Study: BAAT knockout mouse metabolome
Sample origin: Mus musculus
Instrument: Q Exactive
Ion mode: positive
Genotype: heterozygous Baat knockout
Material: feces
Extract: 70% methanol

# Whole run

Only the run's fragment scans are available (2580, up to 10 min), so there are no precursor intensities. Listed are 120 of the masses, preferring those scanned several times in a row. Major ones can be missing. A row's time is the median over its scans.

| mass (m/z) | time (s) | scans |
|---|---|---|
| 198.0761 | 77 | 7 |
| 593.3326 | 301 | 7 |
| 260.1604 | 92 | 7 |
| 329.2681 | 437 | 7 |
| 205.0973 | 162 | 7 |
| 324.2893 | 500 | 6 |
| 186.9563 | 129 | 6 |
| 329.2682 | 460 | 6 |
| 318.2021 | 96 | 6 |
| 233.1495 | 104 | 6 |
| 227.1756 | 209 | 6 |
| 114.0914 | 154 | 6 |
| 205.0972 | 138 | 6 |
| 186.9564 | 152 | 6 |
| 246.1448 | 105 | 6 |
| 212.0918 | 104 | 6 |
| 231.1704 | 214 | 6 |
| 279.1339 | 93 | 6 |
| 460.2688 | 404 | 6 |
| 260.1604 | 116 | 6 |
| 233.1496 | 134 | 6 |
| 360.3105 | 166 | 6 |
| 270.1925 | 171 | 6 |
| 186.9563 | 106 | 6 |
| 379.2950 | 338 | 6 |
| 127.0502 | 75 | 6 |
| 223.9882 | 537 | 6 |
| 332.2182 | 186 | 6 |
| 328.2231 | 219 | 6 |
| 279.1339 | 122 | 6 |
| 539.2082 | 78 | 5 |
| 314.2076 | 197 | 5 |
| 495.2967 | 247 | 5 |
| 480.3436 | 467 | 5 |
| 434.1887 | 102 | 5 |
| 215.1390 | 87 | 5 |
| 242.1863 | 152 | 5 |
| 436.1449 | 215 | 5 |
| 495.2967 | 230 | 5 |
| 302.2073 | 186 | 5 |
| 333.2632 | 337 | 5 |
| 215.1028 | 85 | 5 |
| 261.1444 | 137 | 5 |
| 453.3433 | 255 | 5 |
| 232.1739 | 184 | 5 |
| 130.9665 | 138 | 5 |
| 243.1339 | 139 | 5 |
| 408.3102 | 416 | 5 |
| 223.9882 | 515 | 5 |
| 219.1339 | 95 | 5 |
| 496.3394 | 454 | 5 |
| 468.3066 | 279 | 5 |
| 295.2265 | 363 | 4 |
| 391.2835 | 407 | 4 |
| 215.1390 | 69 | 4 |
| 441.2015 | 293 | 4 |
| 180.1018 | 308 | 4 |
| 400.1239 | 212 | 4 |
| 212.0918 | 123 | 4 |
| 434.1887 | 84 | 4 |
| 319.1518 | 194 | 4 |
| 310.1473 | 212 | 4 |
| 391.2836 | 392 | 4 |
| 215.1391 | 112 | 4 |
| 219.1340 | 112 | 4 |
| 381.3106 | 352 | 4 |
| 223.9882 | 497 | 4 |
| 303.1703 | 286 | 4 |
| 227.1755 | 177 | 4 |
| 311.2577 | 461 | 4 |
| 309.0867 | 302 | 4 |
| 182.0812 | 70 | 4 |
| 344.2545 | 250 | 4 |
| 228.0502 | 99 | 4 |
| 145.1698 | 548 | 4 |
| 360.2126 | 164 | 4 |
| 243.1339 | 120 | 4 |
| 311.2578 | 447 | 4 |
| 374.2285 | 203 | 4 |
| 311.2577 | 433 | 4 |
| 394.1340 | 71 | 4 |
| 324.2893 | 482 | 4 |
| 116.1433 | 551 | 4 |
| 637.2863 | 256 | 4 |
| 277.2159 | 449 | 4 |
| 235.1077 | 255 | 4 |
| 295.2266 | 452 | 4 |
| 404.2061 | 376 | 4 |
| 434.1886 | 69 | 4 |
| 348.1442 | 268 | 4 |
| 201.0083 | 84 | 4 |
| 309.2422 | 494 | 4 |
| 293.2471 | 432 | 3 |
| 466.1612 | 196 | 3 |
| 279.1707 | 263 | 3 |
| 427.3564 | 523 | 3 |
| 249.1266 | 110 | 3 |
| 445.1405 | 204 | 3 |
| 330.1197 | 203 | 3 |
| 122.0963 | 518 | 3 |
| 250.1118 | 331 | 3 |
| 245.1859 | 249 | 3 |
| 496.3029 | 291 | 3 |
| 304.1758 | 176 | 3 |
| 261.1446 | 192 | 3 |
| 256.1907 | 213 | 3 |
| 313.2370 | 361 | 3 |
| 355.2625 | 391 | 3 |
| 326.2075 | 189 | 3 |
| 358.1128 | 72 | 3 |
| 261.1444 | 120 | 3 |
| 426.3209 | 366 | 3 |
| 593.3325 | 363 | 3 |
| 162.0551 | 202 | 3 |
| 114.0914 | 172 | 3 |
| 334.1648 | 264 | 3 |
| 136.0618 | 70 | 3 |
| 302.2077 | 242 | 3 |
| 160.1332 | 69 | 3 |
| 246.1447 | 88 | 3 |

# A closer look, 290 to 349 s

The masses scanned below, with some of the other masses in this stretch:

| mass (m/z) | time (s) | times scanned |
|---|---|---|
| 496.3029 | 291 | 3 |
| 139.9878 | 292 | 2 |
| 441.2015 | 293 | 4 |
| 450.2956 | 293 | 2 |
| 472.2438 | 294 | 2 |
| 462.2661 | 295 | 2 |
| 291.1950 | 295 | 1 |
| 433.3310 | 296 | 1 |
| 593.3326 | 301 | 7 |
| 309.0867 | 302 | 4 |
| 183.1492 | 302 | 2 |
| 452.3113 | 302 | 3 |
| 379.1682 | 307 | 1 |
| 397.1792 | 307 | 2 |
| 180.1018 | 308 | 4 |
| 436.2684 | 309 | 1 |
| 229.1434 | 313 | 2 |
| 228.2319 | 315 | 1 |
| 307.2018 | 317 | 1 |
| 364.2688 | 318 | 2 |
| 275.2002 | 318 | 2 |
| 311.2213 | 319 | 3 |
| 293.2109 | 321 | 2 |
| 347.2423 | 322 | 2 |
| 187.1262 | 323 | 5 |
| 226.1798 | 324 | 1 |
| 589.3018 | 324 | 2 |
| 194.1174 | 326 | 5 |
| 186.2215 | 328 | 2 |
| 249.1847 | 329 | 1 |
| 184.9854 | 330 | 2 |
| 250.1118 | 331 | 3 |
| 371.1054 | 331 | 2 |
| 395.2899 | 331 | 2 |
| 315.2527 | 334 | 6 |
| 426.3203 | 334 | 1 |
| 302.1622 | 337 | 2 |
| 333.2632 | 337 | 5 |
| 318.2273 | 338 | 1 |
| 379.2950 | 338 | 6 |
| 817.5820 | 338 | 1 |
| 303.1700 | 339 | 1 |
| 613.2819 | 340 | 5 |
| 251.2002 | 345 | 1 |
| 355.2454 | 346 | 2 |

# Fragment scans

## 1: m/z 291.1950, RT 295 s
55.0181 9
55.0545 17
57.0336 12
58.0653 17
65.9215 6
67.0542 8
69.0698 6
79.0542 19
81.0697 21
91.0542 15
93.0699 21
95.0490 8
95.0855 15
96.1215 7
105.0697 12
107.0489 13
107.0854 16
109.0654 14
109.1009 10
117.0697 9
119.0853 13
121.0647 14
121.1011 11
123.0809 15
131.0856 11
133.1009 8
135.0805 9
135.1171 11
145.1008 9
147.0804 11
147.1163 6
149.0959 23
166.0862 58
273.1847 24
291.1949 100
Ion formula C18H27O3+; adduct and structure open. (p = 0.97).
Peak assignments:
55.0181: C3H3O+
55.0545: C4H7+
57.0336: C3H5O+
67.0542: C5H7+
69.0698: C5H9+
79.0542: C6H7+
81.0697: C6H9+
91.0542: C7H7+
93.0699: C7H9+
95.0490: C6H7O+
95.0855: C7H11+
105.0697: C8H9+
107.0489: C7H7O+
107.0854: C8H11+
109.0654: C7H9O+
109.1009: C8H13+
117.0697: C9H9+
119.0853: C9H11+
121.0647: C8H9O+
121.1011: C9H13+
123.0809: C8H11O+
131.0856: C10H11+
133.1009: C10H13+
135.0805: C9H11O+
135.1171: C10H15+
145.1008: C11H13+
147.0804: C10H11O+
147.1163: C11H15+
149.0959: C10H13O+
273.1847: C18H25O2+ (loss of H2O)
291.1949: C18H27O3+ (precursor)

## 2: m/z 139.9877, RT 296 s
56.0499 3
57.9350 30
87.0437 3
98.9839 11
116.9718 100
Reads as inorganic or metal-containing ion. (p = 0.80)

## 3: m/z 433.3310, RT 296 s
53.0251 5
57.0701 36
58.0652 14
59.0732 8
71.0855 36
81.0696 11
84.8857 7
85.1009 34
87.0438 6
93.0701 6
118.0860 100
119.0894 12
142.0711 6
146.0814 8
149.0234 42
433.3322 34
Ion formula C27H45O4+; adduct and structure open. (p = 0.94).
Peak assignments:
57.0701: C4H9+
71.0855: C5H11+
81.0696: C6H9+
85.1009: C6H13+
87.0438: C4H7O2+
93.0701: C7H9+
149.0234: C8H5O3+
433.3322: C27H45O4+ (precursor)

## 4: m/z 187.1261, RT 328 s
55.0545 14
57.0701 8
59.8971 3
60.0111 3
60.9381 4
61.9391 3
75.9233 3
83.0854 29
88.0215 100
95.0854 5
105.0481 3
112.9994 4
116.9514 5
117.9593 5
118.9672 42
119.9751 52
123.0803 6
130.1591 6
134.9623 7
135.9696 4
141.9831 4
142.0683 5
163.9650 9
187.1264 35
[M+H]+ of C9H18N2S, probably 3-cyclohexyl-1,1-dimethylthiourea, CN(C)C(=S)NC1CCCCC1. (p = 0.73).
Peak assignments:
55.0545: C4H7+
57.0701: C4H9+
83.0854: C6H11+ from *C1CCCCC1
88.0215: C3H6NS+ (loss of C6H13N)
95.0854: C7H11+ (loss of C2H8N2S)
142.0683: C7H12NS+ (loss of C2H7N)
187.1264: C9H19N2S+ (precursor)
Chance of each structure for C9H18N2S [M+H]+:
3-cyclohexyl-1,1-dimethylthiourea, CN(C)C(=S)NC1CCCCC1 (73%)
other (27%)

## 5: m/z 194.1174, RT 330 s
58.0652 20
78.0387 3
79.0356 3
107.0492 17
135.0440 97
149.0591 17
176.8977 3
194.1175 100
[M]+ of C11H16NO2; best candidate, uncertain: (4-carboxyphenyl)methyl-trimethylazanium, C[N+](C)(C)Cc1ccc(C(=O)O)cc1. (p = 0.56).
Peak assignments:
58.0652: C3H8N+
107.0492: C7H7O+ (loss of C4H9NO)
135.0440: C8H7O2+ (loss of C3H9N)
149.0591: C9H9O2+ (loss of C2H7N)
194.1175: C11H16NO2+ (precursor)
Chance of each structure for C11H16NO2 [M]+:
(4-carboxyphenyl)methyl-trimethylazanium, C[N+](C)(C)Cc1ccc(C(=O)O)cc1 (56%)
(3-carboxyphenyl)methyl-trimethylazanium, C[N+](C)(C)Cc1cccc(C(=O)O)c1 (6%)
other (38%)

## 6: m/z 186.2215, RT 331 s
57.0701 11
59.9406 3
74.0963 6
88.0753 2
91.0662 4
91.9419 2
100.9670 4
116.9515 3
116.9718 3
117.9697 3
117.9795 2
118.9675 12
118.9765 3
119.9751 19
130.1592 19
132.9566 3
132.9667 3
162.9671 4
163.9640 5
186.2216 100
Ion formula C12H28N+; adduct and structure open.

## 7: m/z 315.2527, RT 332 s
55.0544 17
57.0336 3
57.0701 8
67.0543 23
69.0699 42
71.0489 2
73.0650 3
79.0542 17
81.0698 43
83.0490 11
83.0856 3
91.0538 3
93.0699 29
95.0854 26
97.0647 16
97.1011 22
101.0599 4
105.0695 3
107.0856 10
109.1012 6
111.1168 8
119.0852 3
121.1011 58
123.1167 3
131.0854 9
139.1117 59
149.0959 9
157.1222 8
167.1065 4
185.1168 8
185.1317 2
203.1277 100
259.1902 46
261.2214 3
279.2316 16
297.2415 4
[M+H]+ of C18H34O4, probably Dibutyl sebacate, CCCCOC(=O)CCCCCCCCC(=O)OCCCC. (p = 0.90). Class: Fatty Acyls.
Peak assignments:
55.0544: C4H7+
57.0701: C4H9+ from *CCCC
67.0543: C5H7+
69.0699: C5H9+
79.0542: C6H7+
81.0698: C6H9+
83.0490: C5H7O+
93.0699: C7H9+
95.0854: C7H11+
97.0647: C6H9O+
97.1011: C7H13+
107.0856: C8H11+
109.1012: C8H13+
111.1168: C8H15+
121.1011: C9H13+
131.0854: C10H11+
139.1117: C9H15O+
149.0959: C10H13O+
157.1222: C9H17O2+ from *CCCCC(=O)OCCCC
185.1168: C10H17O3+
203.1277: C10H19O4+
259.1902: C14H27O4+ from *OC(=O)CCCCCCCCC(=O)OCCCC
279.2316: C18H31O2+ (loss of 2 H2O)
Chance of each structure for C18H34O4 [M+H]+:
Dibutyl sebacate, CCCCOC(=O)CCCCCCCCC(=O)OCCCC (90%)
other (10%)

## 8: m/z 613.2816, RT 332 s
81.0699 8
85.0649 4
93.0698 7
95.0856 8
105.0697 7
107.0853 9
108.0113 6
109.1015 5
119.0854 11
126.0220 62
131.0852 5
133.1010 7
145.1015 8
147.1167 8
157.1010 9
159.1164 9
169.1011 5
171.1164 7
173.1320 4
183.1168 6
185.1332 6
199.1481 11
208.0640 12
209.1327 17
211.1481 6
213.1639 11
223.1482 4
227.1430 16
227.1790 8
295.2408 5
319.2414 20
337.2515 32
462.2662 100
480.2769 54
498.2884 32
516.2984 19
Ion formula C26H49N2O10S2+; adduct and structure open. (p = 0.97). Class: Steroids and steroid derivatives.
Peak assignments:
81.0699: C6H9+
85.0649: C5H9O+
93.0698: C7H9+
95.0856: C7H11+
105.0697: C8H9+
107.0853: C8H11+
108.0113: C2H6NO2S+
109.1015: C8H13+
119.0854: C9H11+
126.0220: C2H8NO3S+
131.0852: C10H11+
133.1010: C10H13+
145.1015: C11H13+
147.1167: C11H15+
157.1010: C12H13+
159.1164: C12H15+
169.1011: C13H13+
171.1164: C13H15+
173.1320: C13H17+
183.1168: C14H15+
185.1332: C14H17+
199.1481: C15H19+
208.0640: C7H14NO4S+
209.1327: C16H17+
211.1481: C16H19+
213.1639: C16H21+
227.1430: C16H19O+
227.1790: C17H23+
295.2408: C22H31+
516.2984: C26H46NO7S+ (loss of H3NO3S)

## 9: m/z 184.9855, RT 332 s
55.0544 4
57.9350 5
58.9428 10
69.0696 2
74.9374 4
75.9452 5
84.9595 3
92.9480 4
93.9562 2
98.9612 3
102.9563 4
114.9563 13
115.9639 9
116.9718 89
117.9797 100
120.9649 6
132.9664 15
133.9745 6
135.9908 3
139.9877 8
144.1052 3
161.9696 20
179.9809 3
Reads as inorganic or metal-containing ion. (p = 0.80)

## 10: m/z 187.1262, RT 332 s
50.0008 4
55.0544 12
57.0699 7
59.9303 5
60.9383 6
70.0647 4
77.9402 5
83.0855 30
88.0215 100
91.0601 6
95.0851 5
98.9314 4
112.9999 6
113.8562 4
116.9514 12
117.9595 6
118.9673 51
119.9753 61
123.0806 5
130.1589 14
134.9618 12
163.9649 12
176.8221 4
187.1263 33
[M+H]+ of C9H18N2S, probably 3-cyclohexyl-1,1-dimethylthiourea, CN(C)C(=S)NC1CCCCC1.

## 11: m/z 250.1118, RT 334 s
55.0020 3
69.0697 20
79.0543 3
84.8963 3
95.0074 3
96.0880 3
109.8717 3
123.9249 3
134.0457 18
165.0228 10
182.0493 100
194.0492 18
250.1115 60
[M+H]+ of C11H15N5S; best candidate, uncertain: N-(3-methylbut-2-enyl)-2-methylsulfanyl-7H-purin-6-amine, CSc1nc(NCC=C(C)C)c2[nH]cnc2n1. (p = 0.51).
Peak assignments:
69.0697: C5H9+
134.0457: C5H4N5+
165.0228: C6H5N4S+ (loss of C5H11N)
182.0493: C6H8N5S+ (loss of C5H8)
194.0492: C7H8N5S+ (loss of C4H8)
250.1115: C11H16N5S+ (precursor)
Chance of each structure for C11H15N5S [M+H]+:
N-(3-methylbut-2-enyl)-2-methylsulfanyl-7H-purin-6-amine, CSc1nc(NCC=C(C)C)c2[nH]cnc2n1 (51%)
other (49%)

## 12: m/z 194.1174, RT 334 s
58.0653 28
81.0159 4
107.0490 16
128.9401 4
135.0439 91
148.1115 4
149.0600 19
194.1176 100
[M]+ of C11H16NO2; best candidate, uncertain: (4-carboxyphenyl)methyl-trimethylazanium, C[N+](C)(C)Cc1ccc(C(=O)O)cc1. (p = 0.56).
Peak assignments:
58.0653: C3H8N+
107.0490: C7H7O+ (loss of C4H9NO)
135.0439: C8H7O2+ (loss of C3H9N)
148.1115: C10H14N+ (loss of CH2O2)
149.0600: C9H9O2+ (loss of C2H7N)
194.1176: C11H16NO2+ (precursor)
Chance of each structure for C11H16NO2 [M]+:
(4-carboxyphenyl)methyl-trimethylazanium, C[N+](C)(C)Cc1ccc(C(=O)O)cc1 (56%)
(3-carboxyphenyl)methyl-trimethylazanium, C[N+](C)(C)Cc1cccc(C(=O)O)c1 (6%)
other (38%)

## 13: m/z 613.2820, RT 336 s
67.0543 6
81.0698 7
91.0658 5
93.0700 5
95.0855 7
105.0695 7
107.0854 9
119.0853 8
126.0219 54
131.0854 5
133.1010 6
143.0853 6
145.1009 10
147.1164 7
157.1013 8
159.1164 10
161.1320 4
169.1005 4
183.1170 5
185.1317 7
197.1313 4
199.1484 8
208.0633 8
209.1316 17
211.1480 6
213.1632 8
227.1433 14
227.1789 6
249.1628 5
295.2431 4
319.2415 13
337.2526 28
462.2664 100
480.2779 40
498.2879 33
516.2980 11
Ion formula C26H49N2O10S2+; adduct and structure open.

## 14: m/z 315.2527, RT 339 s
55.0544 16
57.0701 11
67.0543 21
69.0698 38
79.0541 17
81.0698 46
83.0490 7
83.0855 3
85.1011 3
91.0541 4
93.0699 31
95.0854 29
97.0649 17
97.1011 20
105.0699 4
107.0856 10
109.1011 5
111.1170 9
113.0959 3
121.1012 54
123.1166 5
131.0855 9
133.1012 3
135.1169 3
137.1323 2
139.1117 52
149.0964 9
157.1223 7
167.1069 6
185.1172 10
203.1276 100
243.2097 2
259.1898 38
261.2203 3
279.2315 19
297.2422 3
[M+H]+ of C18H34O4, probably Dibutyl sebacate, CCCCOC(=O)CCCCCCCCC(=O)OCCCC. (p = 0.89). Class: Fatty Acyls.
Peak assignments:
55.0544: C4H7+
57.0701: C4H9+ from *CCCC
67.0543: C5H7+
69.0698: C5H9+
79.0541: C6H7+
81.0698: C6H9+
83.0490: C5H7O+
93.0699: C7H9+
95.0854: C7H11+
97.0649: C6H9O+
97.1011: C7H13+
105.0699: C8H9+
107.0856: C8H11+
109.1011: C8H13+
111.1170: C8H15+
121.1012: C9H13+
123.1166: C9H15+
131.0855: C10H11+
139.1117: C9H15O+
149.0964: C10H13O+
157.1223: C9H17O2+ from *CCCCC(=O)OCCCC
167.1069: C10H15O2+
185.1172: C10H17O3+
203.1276: C10H19O4+
259.1898: C14H27O4+ from *OC(=O)CCCCCCCCC(=O)OCCCC
279.2315: C18H31O2+ (loss of 2 H2O)
Chance of each structure for C18H34O4 [M+H]+:
Dibutyl sebacate, CCCCOC(=O)CCCCCCCCC(=O)OCCCC (89%)
other (11%)

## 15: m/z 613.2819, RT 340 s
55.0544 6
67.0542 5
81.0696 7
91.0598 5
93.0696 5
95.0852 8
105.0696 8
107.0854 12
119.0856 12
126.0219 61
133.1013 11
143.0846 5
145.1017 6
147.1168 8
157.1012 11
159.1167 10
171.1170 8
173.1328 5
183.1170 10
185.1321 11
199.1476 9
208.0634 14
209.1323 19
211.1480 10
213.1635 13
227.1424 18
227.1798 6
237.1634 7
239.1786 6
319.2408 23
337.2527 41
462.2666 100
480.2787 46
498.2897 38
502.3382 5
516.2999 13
Ion formula C26H49N2O10S2+; adduct and structure open. (p = 0.97). Class: Steroids and steroid derivatives.
Peak assignments:
55.0544: C4H7+
67.0542: C5H7+
81.0696: C6H9+
93.0696: C7H9+
95.0852: C7H11+
105.0696: C8H9+
107.0854: C8H11+
119.0856: C9H11+
126.0219: C2H8NO3S+
133.1013: C10H13+
143.0846: C11H11+
145.1017: C11H13+
147.1168: C11H15+
157.1012: C12H13+
159.1167: C12H15+
171.1170: C13H15+
173.1328: C13H17+
183.1170: C14H15+
185.1321: C14H17+
199.1476: C15H19+
208.0634: C7H14NO4S+
211.1480: C16H19+
213.1635: C16H21+
227.1424: C16H19O+
227.1798: C17H23+
239.1786: C18H23+
480.2787: C22H42NO10+
498.2897: C23H48NO6S2+
502.3382: C26H48NO8+
516.2999: C26H46NO7S+ (loss of H3NO3S)

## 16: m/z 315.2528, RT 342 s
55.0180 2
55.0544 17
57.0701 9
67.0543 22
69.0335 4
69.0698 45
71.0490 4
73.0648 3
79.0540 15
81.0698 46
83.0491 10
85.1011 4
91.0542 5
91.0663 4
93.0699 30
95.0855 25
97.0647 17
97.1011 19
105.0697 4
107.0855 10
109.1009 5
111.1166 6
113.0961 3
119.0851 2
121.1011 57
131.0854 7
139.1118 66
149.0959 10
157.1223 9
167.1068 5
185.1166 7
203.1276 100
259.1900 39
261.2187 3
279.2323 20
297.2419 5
[M+H]+ of C18H34O4, probably Dibutyl sebacate, CCCCOC(=O)CCCCCCCCC(=O)OCCCC. (p = 0.89). Class: Fatty Acyls.
Peak assignments:
55.0544: C4H7+
57.0701: C4H9+ from *CCCC
67.0543: C5H7+
69.0698: C5H9+
79.0540: C6H7+
81.0698: C6H9+
83.0491: C5H7O+
91.0542: C7H7+
93.0699: C7H9+
95.0855: C7H11+
97.0647: C6H9O+
97.1011: C7H13+
107.0855: C8H11+
109.1009: C8H13+
111.1166: C8H15+
121.1011: C9H13+
131.0854: C10H11+
139.1118: C9H15O+
149.0959: C10H13O+
157.1223: C9H17O2+ from *CCCCC(=O)OCCCC
167.1068: C10H15O2+
185.1166: C10H17O3+
203.1276: C10H19O4+
259.1900: C14H27O4+ from *OC(=O)CCCCCCCCC(=O)OCCCC
279.2323: C18H31O2+ (loss of 2 H2O)
297.2419: C18H33O3+ (loss of H2O)
Chance of each structure for C18H34O4 [M+H]+:
Dibutyl sebacate, CCCCOC(=O)CCCCCCCCC(=O)OCCCC (89%)
other (11%)

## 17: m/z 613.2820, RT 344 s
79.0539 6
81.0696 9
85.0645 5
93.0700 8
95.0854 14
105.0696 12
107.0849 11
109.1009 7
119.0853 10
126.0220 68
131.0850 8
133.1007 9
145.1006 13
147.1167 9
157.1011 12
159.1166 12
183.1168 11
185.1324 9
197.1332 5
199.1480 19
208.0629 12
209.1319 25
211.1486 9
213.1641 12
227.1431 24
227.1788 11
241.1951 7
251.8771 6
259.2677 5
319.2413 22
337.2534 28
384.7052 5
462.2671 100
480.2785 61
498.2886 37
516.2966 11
Ion formula C26H49N2O10S2+; adduct and structure open. (p = 0.97). Class: Steroids and steroid derivatives.
Peak assignments:
79.0539: C6H7+
81.0696: C6H9+
85.0645: C5H9O+
93.0700: C7H9+
95.0854: C7H11+
105.0696: C8H9+
107.0849: C8H11+
109.1009: C8H13+
119.0853: C9H11+
126.0220: C2H8NO3S+
131.0850: C10H11+
133.1007: C10H13+
145.1006: C11H13+
147.1167: C11H15+
157.1011: C12H13+
159.1166: C12H15+
183.1168: C14H15+
185.1324: C14H17+
197.1332: C15H17+
199.1480: C15H19+
211.1486: C16H19+
213.1641: C16H21+
227.1431: C16H19O+
227.1788: C17H23+
241.1951: C18H25+
337.2534: C24H33O+
480.2785: C22H42NO10+

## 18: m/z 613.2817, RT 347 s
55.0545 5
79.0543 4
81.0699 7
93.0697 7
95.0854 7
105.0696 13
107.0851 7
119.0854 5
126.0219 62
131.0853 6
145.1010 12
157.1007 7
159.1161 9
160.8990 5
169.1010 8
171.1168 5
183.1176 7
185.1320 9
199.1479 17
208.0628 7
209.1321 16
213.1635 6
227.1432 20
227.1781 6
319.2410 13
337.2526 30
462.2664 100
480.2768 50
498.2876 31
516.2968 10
Ion formula C26H49N2O10S2+; adduct and structure open. (p = 0.97). Class: Steroids and steroid derivatives.
Peak assignments:
55.0545: C4H7+
79.0543: C6H7+
81.0699: C6H9+
93.0697: C7H9+
95.0854: C7H11+
105.0696: C8H9+
107.0851: C8H11+
119.0854: C9H11+
126.0219: C2H8NO3S+
131.0853: C10H11+
145.1010: C11H13+
157.1007: C12H13+
159.1161: C12H15+
169.1010: C13H13+
171.1168: C13H15+
183.1176: C14H15+
185.1320: C14H17+
199.1479: C15H19+
213.1635: C16H21+
227.1432: C16H19O+
516.2968: C26H46NO7S+ (loss of H3NO3S)

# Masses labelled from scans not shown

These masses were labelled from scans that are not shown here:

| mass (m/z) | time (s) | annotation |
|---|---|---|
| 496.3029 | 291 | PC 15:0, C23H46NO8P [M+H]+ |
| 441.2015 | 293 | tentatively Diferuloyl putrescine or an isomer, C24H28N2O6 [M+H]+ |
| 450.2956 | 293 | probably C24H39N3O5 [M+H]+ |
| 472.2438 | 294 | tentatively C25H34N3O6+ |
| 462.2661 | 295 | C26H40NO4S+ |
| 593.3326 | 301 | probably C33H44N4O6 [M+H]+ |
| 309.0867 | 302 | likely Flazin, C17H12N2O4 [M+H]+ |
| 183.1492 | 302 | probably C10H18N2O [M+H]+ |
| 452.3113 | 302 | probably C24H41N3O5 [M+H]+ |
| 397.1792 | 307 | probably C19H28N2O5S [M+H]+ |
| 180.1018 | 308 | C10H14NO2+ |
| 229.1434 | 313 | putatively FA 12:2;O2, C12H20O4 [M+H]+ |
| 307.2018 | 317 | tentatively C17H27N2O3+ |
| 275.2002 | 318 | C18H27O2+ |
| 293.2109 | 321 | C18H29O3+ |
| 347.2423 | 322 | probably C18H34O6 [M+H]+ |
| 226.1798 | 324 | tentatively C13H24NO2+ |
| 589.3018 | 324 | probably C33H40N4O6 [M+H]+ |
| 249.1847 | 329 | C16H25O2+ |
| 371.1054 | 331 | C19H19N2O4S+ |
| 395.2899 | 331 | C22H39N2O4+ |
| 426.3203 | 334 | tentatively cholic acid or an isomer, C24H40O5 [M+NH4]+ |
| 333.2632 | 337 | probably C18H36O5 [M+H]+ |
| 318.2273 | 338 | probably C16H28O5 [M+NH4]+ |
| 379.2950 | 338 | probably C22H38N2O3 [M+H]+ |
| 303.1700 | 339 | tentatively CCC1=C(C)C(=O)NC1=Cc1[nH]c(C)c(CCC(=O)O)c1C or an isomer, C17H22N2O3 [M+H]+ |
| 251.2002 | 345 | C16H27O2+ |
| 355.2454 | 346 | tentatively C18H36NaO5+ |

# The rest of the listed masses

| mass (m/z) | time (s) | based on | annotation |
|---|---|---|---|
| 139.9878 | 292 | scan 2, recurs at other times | probably an inorganic or metal-containing ion (perhaps background, or a peak's tail) |
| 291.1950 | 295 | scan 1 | C18H27O3+ |
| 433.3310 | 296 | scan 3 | C27H45O4+ |
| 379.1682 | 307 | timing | probably [M+H-H2O]+ of the molecule that gives 397.1792 (C19H28N2O5S) |
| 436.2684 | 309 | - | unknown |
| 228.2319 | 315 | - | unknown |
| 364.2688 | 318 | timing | probably [M+NH4]+ of the molecule that gives 347.2423 (C18H34O6) |
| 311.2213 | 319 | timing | probably [M+H-2H2O]+ of the molecule that gives 347.2423 (C18H34O6) |
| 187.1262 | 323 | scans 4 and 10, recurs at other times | likely 3-cyclohexyl-1,1-dimethylthiourea, C9H18N2S [M+H]+ (perhaps background, or a peak's tail) |
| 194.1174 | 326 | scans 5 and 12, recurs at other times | tentatively (4-carboxyphenyl)methyl-trimethylazanium, C11H16NO2 [M]+, usually a lab contaminant (perhaps background, or a peak's tail) |
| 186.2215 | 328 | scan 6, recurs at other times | probably C12H28N+ (perhaps background, or a peak's tail) |
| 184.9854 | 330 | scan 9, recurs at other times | probably an inorganic or metal-containing ion (perhaps background, or a peak's tail) |
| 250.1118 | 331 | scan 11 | tentatively N-(3-methylbut-2-enyl)-2-methylsulfanyl-7H-purin-6-amine, C11H15N5S [M+H]+ |
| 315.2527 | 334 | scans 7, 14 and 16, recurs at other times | likely Dibutyl sebacate, C18H34O4 [M+H]+, usually a lab contaminant (perhaps background, or a peak's tail) |
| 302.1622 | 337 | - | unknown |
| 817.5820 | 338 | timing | probably [2M+H]+ of the molecule that gives 426.3203 (tentatively cholic acid or an isomer) |
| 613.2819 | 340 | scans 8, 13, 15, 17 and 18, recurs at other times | C26H49N2O10S2+ (perhaps background, or a peak's tail) |

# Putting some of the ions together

- At 307 s, 2 masses probably come from one molecule, C19H28N2O5S: 397.1792 [M+H]+ and 379.1682 [M+H-H2O]+.
- At 322 s, 3 masses probably come from one molecule, C18H34O6: 347.2423 [M+H]+, 364.2688 [M+NH4]+ and 311.2213 [M+H-2H2O]+.
- At 334 s, 2 masses probably come from one molecule, tentatively cholic acid or an isomer (C24H40O5): 426.3203 [M+NH4]+ and 817.5820 [2M+H]+.